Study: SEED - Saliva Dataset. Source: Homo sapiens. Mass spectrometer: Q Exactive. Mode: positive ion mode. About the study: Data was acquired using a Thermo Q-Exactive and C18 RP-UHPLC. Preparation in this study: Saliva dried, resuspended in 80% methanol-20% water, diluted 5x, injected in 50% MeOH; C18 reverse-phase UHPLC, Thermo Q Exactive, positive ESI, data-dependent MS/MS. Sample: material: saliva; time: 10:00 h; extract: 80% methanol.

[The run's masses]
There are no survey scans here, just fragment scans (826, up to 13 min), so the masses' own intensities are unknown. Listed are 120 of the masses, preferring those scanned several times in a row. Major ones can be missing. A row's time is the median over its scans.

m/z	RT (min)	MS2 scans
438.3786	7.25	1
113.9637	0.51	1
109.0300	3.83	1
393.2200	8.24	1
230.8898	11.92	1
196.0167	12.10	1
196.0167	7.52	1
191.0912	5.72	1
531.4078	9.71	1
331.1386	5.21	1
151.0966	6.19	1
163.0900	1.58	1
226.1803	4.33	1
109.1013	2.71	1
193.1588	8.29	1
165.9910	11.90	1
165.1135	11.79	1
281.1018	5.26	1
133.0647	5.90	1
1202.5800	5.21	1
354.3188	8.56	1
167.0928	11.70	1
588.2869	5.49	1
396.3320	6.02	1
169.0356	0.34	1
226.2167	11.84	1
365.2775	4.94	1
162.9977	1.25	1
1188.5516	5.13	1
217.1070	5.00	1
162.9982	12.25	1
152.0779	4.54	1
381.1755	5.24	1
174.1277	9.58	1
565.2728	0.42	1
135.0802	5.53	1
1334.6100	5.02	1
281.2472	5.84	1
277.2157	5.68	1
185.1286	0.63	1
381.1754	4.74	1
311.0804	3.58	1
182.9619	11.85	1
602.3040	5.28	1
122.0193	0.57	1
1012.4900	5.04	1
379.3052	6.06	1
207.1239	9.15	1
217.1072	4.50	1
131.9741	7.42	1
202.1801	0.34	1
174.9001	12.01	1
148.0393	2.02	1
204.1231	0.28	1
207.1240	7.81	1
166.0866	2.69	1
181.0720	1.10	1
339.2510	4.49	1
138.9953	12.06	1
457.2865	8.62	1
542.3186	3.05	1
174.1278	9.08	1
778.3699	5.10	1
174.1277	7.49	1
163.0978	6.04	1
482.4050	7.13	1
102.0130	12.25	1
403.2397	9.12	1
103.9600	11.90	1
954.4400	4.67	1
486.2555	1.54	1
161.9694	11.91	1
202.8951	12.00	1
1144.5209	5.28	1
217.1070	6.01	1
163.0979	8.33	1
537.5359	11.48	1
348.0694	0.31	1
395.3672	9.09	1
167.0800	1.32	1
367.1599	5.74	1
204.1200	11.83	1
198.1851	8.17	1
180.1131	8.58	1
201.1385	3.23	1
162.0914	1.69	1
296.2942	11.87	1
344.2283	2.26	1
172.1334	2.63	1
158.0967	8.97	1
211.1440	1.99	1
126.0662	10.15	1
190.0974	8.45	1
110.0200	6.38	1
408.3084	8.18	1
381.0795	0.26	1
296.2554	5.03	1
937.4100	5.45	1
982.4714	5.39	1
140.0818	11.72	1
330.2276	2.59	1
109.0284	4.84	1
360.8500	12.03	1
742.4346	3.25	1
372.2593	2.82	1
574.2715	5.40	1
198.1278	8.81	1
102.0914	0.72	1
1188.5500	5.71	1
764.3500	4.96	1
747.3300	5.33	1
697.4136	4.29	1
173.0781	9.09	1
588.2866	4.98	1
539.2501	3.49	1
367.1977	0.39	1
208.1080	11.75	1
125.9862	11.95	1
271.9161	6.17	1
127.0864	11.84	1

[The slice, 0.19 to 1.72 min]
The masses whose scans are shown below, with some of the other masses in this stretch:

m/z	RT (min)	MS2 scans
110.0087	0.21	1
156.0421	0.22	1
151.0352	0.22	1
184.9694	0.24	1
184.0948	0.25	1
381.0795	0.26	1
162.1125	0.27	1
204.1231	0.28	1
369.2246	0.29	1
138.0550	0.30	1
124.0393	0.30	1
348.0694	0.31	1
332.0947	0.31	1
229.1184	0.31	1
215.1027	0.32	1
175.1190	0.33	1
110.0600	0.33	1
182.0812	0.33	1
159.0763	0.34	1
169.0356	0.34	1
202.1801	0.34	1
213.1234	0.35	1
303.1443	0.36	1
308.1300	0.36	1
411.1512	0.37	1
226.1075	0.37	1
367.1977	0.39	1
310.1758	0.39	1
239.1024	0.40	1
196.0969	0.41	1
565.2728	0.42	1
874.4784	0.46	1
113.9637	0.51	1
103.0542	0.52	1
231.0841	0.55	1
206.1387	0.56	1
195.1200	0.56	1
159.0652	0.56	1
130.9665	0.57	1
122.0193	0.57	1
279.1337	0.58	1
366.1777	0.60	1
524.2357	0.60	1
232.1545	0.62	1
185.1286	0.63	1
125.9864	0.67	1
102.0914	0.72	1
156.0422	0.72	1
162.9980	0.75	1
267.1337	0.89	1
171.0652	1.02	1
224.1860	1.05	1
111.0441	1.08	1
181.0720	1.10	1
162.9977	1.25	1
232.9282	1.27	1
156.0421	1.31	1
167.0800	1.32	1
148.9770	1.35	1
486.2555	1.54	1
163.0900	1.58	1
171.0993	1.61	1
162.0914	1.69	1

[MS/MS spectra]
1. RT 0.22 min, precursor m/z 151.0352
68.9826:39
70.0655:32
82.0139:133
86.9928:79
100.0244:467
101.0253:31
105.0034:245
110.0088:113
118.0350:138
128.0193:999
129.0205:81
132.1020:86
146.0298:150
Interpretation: Probably not a sample metabolite as such: magnesium adduct ion, MgC5H7N2O2+. (p = 0.79)

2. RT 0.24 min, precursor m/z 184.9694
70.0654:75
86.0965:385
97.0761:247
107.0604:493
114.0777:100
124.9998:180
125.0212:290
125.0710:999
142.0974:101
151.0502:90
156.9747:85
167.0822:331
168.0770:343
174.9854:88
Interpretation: No formula scored well. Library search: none.

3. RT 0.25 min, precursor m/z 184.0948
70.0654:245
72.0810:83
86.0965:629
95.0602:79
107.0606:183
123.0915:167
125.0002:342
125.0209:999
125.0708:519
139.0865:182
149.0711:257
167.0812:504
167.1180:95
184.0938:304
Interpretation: The ion is C7H15NNaO3+. A better scan would help confirm this.

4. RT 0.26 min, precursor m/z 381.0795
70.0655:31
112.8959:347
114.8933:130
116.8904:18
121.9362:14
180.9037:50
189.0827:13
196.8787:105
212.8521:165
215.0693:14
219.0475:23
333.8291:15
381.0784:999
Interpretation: Likely inorganic or metal-containing ion. (p = 0.80)

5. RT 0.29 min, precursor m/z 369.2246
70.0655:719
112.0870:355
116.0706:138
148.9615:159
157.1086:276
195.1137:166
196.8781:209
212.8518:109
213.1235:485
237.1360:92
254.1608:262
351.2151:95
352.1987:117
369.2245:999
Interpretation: Likely H-arg-pro-pro-oh sulfate salt, NC(N)=NCCCC(N)C(=O)N1CCCC1C(=O)N1CCCC1C(=O)O or a close isomer (C16H28N6O4, [M+H]+). (p = 0.75). Likely class: Polypeptides.
Peak assignments: 70.0655: C4H8N+; 112.0870: C5H10N3+; 116.0706: C5H10NO2+; 157.1086: C6H13N4O+; 195.1137: C10H15N2O2+; 213.1235: C10H17N2O3+; 237.1360: C13H19NO3+•; 254.1608: C11H20N5O2+; 351.2151: C16H27N6O3+; 352.1987: C16H26N5O4+; 369.2245: C16H29N6O4+ (precursor)

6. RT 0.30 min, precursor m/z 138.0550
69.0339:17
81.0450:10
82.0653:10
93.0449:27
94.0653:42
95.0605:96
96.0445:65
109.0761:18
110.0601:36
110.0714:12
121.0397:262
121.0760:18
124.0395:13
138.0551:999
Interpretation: Best ion formula, uncertain: C7H8NO2+.

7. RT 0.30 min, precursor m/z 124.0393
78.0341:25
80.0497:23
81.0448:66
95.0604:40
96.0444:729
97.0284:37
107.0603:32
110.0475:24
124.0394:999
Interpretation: C6H6NO2+; most likely C6H5NO2 as [M+H]+. No structure assigned. (p = 0.75).
Structure candidates for C6H5NO2 [M+H]+, most likely first: 5-iminocyclohex-3-ene-1,2-dione, N=C1C=CC(=O)C(=O)C1 (0.06); 6-iminocyclohex-3-ene-1,2-dione, N=C1CC=CC(=O)C1=O (0.06); not listed (0.88)
Peak assignments: 96.0444: C5H6NO+; 97.0284: C5H5O2+; 124.0394: C6H6NO2+ (precursor)

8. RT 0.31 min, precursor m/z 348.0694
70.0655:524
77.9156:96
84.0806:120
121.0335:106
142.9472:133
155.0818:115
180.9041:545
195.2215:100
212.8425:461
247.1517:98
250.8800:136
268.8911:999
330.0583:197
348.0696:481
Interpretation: The ion is C10H15N5O7P+. A better scan would help confirm this. Some main peaks are unassigned, so the spectrum may be mixed.

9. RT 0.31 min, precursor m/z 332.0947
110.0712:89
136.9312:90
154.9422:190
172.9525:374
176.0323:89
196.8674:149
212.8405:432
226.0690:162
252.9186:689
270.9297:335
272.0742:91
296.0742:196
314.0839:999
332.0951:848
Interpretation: C11H19NNaO9+; most likely C11H19NO9 as [M+Na]+. No structure assigned.

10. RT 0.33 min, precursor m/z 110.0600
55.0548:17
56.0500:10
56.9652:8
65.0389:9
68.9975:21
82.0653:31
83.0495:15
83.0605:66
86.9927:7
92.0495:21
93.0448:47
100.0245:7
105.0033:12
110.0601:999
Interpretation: Best ion formula, uncertain: C6H8NO+.

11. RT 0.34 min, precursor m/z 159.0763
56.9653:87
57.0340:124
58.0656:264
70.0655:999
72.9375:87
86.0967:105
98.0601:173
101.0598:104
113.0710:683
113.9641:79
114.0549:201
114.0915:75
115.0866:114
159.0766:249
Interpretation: C6H11N2O3+; most likely C6H10N2O3 as [M+H]+. No structure assigned. (p = 0.82).
Peak assignments: 57.0340: C3H5O+; 58.0656: C3H8N+; 70.0655: C4H8N+; 98.0601: C5H8NO+; 101.0598: C5H9O2+; 113.0710: C5H9N2O+; 114.0549: C5H8NO2+; 115.0866: C5H11N2O+; 159.0766: C6H11N2O3+ (precursor)

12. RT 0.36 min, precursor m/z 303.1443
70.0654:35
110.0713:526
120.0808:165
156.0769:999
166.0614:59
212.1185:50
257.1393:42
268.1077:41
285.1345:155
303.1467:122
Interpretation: [M+H]+ of C15H18N4O3; a weak lead is Phe-his, NC(Cc1ccccc1)C(=O)NC(Cc1cnc[nH]1)C(=O)O or something close to it. (p = 0.69). Likely class: Carboxylic acids and derivatives.
Peak assignments: 110.0713: C5H8N3+; 120.0808: C8H10N+; 156.0769: C6H10N3O2+; 166.0614: C7H8N3O2+; 212.1185: C13H14N3+; 257.1393: C14H17N4O+; 268.1077: C15H14N3O2+; 285.1345: C15H17N4O2+; 303.1467: C15H19N4O3+ (precursor)

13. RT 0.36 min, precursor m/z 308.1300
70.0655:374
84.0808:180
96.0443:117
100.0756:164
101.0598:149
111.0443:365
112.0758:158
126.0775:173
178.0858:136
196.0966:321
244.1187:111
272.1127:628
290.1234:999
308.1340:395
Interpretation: By mass alone: 112.0758 C6H10NO+, 111.0443 C6H7O2+, 101.0598 C5H9O2+, 100.0756 C5H10NO+, 96.0443 C5H6NO+, 84.0808 C5H10N+, 70.0655 C4H8N+. No formula scored well. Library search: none.

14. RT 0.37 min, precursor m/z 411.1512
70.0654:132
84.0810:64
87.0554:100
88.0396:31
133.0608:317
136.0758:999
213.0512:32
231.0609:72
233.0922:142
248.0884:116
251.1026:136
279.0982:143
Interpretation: [M+H]+ of C17H22N4O8; a weak lead is Tyr-Asp-Asn, NC(=O)CC(NC(=O)C(CC(=O)O)NC(=O)C(N)Cc1ccc(O)cc1)C(=O)O or something close to it. (p = 0.52). Likely class: Polypeptides.
Peak assignments: 70.0654: C4H8N+; 84.0810: C5H10N+; 87.0554: C3H7N2O+; 133.0608: C4H9N2O3+; 136.0758: C8H10NO+; 231.0609: C8H11N2O6+; 233.0922: C12H13N2O3+; 248.0884: C8H14N3O6+; 251.1026: C12H15N2O4+; 279.0982: C13H15N2O5+

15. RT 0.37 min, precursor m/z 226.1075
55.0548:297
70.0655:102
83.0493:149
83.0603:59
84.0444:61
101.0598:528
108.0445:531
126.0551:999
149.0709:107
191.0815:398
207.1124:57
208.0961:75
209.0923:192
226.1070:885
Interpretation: C11H16NO4+; most likely C11H15NO4 as [M+H]+. No structure assigned. (p = 0.83).
Peak assignments: 55.0548: C4H7+; 70.0655: C4H8N+; 83.0493: C5H7O+; 84.0444: C4H6NO+; 101.0598: C5H9O2+; 108.0445: C6H6NO+; 126.0551: C6H8NO2+; 208.0961: C11H14NO3+; 226.1070: C11H16NO4+ (precursor)

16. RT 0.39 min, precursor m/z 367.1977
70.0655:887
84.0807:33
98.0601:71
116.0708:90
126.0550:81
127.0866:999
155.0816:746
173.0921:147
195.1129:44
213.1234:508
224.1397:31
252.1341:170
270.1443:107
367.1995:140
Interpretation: [M+H]+ of C17H26N4O5; a weak lead is NCC(=O)N1CCCC1C(=O)N1CCCC1C(=O)N1CCCC1C(=O)O or something close to it. (p = 0.65). Likely class: Polypeptides.
Peak assignments: 70.0655: C4H8N+; 98.0601: C5H8NO+; 116.0708: C5H10NO2+; 126.0550: C6H8NO2+; 127.0866: C6H11N2O+; 155.0816: C7H11N2O2+; 173.0921: C7H13N2O3+; 195.1129: C10H15N2O2+; 213.1234: C10H17N2O3+; 252.1341: C12H18N3O3+; 270.1443: C12H20N3O4+; 367.1995: C17H27N4O5+ (precursor)

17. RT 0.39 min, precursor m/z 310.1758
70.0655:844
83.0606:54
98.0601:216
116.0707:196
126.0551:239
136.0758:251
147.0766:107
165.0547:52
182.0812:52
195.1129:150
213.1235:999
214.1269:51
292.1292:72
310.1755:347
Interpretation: Likely Pro-Pro-Pro, O=C(O)C1CCCN1C(=O)C1CCCN1C(=O)C1CCCN1 or a close isomer (C15H23N3O4, [M+H]+). (p = 0.70). Likely class: Polypeptides.
Peak assignments: 70.0655: C4H8N+; 83.0606: C4H7N2+; 98.0601: C5H8NO+; 116.0707: C5H10NO2+; 126.0551: C6H8NO2+; 136.0758: C8H10NO+; 147.0766: C5H11N2O3+; 165.0547: C9H9O3+; 182.0812: C9H12NO3+; 195.1129: C10H15N2O2+; 213.1235: C10H17N2O3+; 310.1755: C15H24N3O4+ (precursor)

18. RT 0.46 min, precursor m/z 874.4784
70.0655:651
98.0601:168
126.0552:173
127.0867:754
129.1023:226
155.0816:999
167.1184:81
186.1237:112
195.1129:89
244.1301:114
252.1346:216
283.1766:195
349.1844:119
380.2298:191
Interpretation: C40H64N11O11+; most likely C40H63N11O11 as [M+H]+. No structure assigned. (p = 0.86). Likely class: Polypeptides.
Structure candidates for C40H63N11O11 [M+H]+, most likely first: NCCCCC(NC(=O)CNC(=O)C1CCCN1C(=O)C1CCCN1C(=O)C1CCCN1C(=O)C1CCCN1C(=O)CN)C(=O)N1CCCC1C(=O)NC(CCC(N)=O)C(=O)O (in silico) (0.14); not listed (0.86)
Peak assignments: 70.0655: C4H8N+; 98.0601: C5H8NO+; 126.0552: C6H8NO2+; 127.0867: C6H11N2O+; 129.1023: C6H13N2O+; 155.0816: C7H11N2O2+; 167.1184: C9H15N2O+; 186.1237: C8H16N3O2+; 195.1129: C10H15N2O2+; 252.1346: C12H18N3O3+; 283.1766: C13H23N4O3+

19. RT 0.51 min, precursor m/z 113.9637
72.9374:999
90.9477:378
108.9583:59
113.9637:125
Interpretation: Probably not a sample metabolite as such: iron adduct ion, FeC2H4NO+. (p = 0.97)

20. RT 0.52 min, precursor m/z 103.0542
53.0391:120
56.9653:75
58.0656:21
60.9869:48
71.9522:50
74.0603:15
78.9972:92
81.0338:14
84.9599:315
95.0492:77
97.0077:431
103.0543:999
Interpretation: The ion is C8H7+. A better scan would help confirm this.

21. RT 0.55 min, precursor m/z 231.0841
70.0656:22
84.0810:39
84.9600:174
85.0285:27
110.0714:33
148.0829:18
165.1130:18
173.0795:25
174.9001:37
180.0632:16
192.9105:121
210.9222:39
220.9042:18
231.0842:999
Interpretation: Likely inorganic or metal-containing ion. (p = 0.80)

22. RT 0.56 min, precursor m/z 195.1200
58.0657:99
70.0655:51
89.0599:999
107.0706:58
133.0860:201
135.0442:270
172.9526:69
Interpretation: No formula scored well. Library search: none.

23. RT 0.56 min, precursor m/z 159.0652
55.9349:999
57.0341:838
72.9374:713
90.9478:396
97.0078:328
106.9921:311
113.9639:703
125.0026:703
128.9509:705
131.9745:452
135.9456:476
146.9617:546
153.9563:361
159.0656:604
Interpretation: Best ion formula, uncertain: C7H11O4+. A better scan would help confirm this. Some main peaks are unassigned, so the spectrum may be mixed.

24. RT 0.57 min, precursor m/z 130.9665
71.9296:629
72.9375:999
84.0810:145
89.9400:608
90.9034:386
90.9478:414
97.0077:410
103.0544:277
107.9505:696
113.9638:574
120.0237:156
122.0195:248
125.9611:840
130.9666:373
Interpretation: Probably not a sample metabolite as such: iron adduct ion, FeC2H5NO2+. (p = 0.97)

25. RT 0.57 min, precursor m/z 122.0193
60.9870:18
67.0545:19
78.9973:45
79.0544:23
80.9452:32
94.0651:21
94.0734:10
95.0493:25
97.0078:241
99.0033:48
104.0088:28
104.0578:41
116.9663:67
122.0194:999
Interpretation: Precursor loses H2O to 104.0088. No formula scored well. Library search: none.

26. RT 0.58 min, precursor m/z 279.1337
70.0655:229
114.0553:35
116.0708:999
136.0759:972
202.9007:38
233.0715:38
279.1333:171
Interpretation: Likely tyrosyl-proline, NC(Cc1ccc(O)cc1)C(=O)N1CCCC1C(=O)O or a close isomer (C14H18N2O4, [M+H]+). (p = 0.79). Likely class: Carboxylic acids and derivatives.
Peak assignments: 70.0655: C4H8N+; 116.0708: C5H10NO2+; 136.0759: C8H10NO+; 279.1333: C14H19N2O4+ (precursor)

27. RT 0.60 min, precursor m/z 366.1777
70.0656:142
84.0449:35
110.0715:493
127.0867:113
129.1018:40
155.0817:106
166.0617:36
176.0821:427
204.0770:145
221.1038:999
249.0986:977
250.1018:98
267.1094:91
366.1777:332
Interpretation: The ion is C16H24N5O5+. (p = 0.98). Likely class: Polypeptides.
Structure candidates, most likely first: CC(C)C(NC(=O)C(Cc1cnc[nH]1)NC(=O)C(N)CCC(=O)O)C(=O)O as [M+H-H2O]+ (0.14); CC(C)C(NC(=O)C(Cc1cnc[nH]1)NC(=O)C1CCC(=O)N1)C(=O)O as [M+H]+ (in silico) (0.12); not listed (0.74)
Peak assignments: 70.0656: C4H8N+; 110.0715: C5H8N3+; 127.0867: C6H11N2O+; 129.1018: C6H13N2O+; 155.0817: C7H11N2O2+; 176.0821: C9H10N3O+; 204.0770: C10H10N3O2+; 221.1038: C10H13N4O2+; 249.0986: C11H13N4O3+; 267.1094: C11H15N4O4+; 366.1777: C16H24N5O5+ (precursor)

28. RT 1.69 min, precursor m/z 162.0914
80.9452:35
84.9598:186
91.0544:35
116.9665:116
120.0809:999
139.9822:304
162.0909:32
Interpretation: The ion is C10H12NO+. (p = 1.00).
Peak assignments: 120.0809: C8H10N+; 162.0909: C10H12NO+ (precursor)

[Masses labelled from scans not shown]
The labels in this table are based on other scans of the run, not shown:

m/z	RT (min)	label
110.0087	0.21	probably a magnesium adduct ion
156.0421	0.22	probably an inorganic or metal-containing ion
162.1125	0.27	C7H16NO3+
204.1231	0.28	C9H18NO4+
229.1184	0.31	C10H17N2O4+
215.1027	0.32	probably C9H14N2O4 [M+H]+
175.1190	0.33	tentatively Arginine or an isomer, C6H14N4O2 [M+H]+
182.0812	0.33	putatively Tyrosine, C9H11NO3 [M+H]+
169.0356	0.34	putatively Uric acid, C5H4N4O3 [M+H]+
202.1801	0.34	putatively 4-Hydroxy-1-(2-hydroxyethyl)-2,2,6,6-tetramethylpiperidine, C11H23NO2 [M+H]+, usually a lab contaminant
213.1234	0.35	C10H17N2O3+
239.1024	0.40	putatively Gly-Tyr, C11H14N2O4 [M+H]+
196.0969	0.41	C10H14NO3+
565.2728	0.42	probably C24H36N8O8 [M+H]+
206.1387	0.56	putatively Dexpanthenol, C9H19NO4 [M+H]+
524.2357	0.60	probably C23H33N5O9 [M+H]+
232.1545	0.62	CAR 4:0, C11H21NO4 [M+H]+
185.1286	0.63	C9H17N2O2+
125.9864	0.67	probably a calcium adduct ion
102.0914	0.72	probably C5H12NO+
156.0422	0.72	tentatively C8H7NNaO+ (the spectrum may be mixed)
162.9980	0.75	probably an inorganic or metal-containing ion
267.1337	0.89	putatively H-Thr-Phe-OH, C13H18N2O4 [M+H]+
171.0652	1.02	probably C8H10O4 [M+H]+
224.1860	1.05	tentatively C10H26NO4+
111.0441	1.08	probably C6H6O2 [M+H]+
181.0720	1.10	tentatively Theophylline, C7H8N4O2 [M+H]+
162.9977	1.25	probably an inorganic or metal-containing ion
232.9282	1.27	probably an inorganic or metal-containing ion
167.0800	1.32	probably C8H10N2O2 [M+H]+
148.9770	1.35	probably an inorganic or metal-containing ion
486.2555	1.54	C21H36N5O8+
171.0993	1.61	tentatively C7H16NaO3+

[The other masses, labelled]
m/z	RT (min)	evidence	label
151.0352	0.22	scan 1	probably a magnesium adduct ion
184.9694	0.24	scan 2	unlabelled
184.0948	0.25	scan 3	probably C7H15NNaO3+
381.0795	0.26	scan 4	probably an inorganic or metal-containing ion
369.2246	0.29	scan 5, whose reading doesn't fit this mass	unlabelled
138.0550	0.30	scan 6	tentatively C7H8NO2+
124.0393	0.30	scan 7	probably C6H5NO2 [M+H]+
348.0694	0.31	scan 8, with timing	probably C10H15N5O7P+ (the spectrum may be mixed), though it may just be [M+K]+ of the molecule that gives 332.0947 (C11H19NO9)
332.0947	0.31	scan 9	probably C11H19NO9 [M+Na]+
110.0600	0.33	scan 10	tentatively C6H8NO+
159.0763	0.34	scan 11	probably C6H10N2O3 [M+H]+
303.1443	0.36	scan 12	tentatively Phe-his or an isomer, C15H18N4O3 [M+H]+
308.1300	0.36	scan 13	unlabelled
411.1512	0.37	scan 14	tentatively Tyr-Asp-Asn or an isomer, C17H22N4O8 [M+H]+
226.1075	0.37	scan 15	probably C11H15NO4 [M+H]+
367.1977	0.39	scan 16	tentatively NCC(=O)N1CCCC1C(=O)N1CCCC1C(=O)N1CCCC1C(=O)O or an isomer, C17H26N4O5 [M+H]+
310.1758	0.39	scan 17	likely Pro-Pro-Pro or an isomer, C15H23N3O4 [M+H]+
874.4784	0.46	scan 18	probably C40H63N11O11 [M+H]+
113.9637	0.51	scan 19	probably an iron adduct ion
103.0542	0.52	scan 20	probably C8H7+
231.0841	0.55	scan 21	probably an inorganic or metal-containing ion
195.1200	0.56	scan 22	unlabelled
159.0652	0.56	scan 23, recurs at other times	tentatively C7H11O4+ (the spectrum may be mixed) (perhaps background, or a peak's tail)
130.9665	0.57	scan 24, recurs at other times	probably an iron adduct ion (perhaps background, or a peak's tail)
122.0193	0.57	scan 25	unlabelled
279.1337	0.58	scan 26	likely tyrosyl-proline or an isomer, C14H18N2O4 [M+H]+
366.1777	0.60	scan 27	C16H24N5O5+
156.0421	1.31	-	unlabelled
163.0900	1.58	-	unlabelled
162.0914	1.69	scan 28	C10H12NO+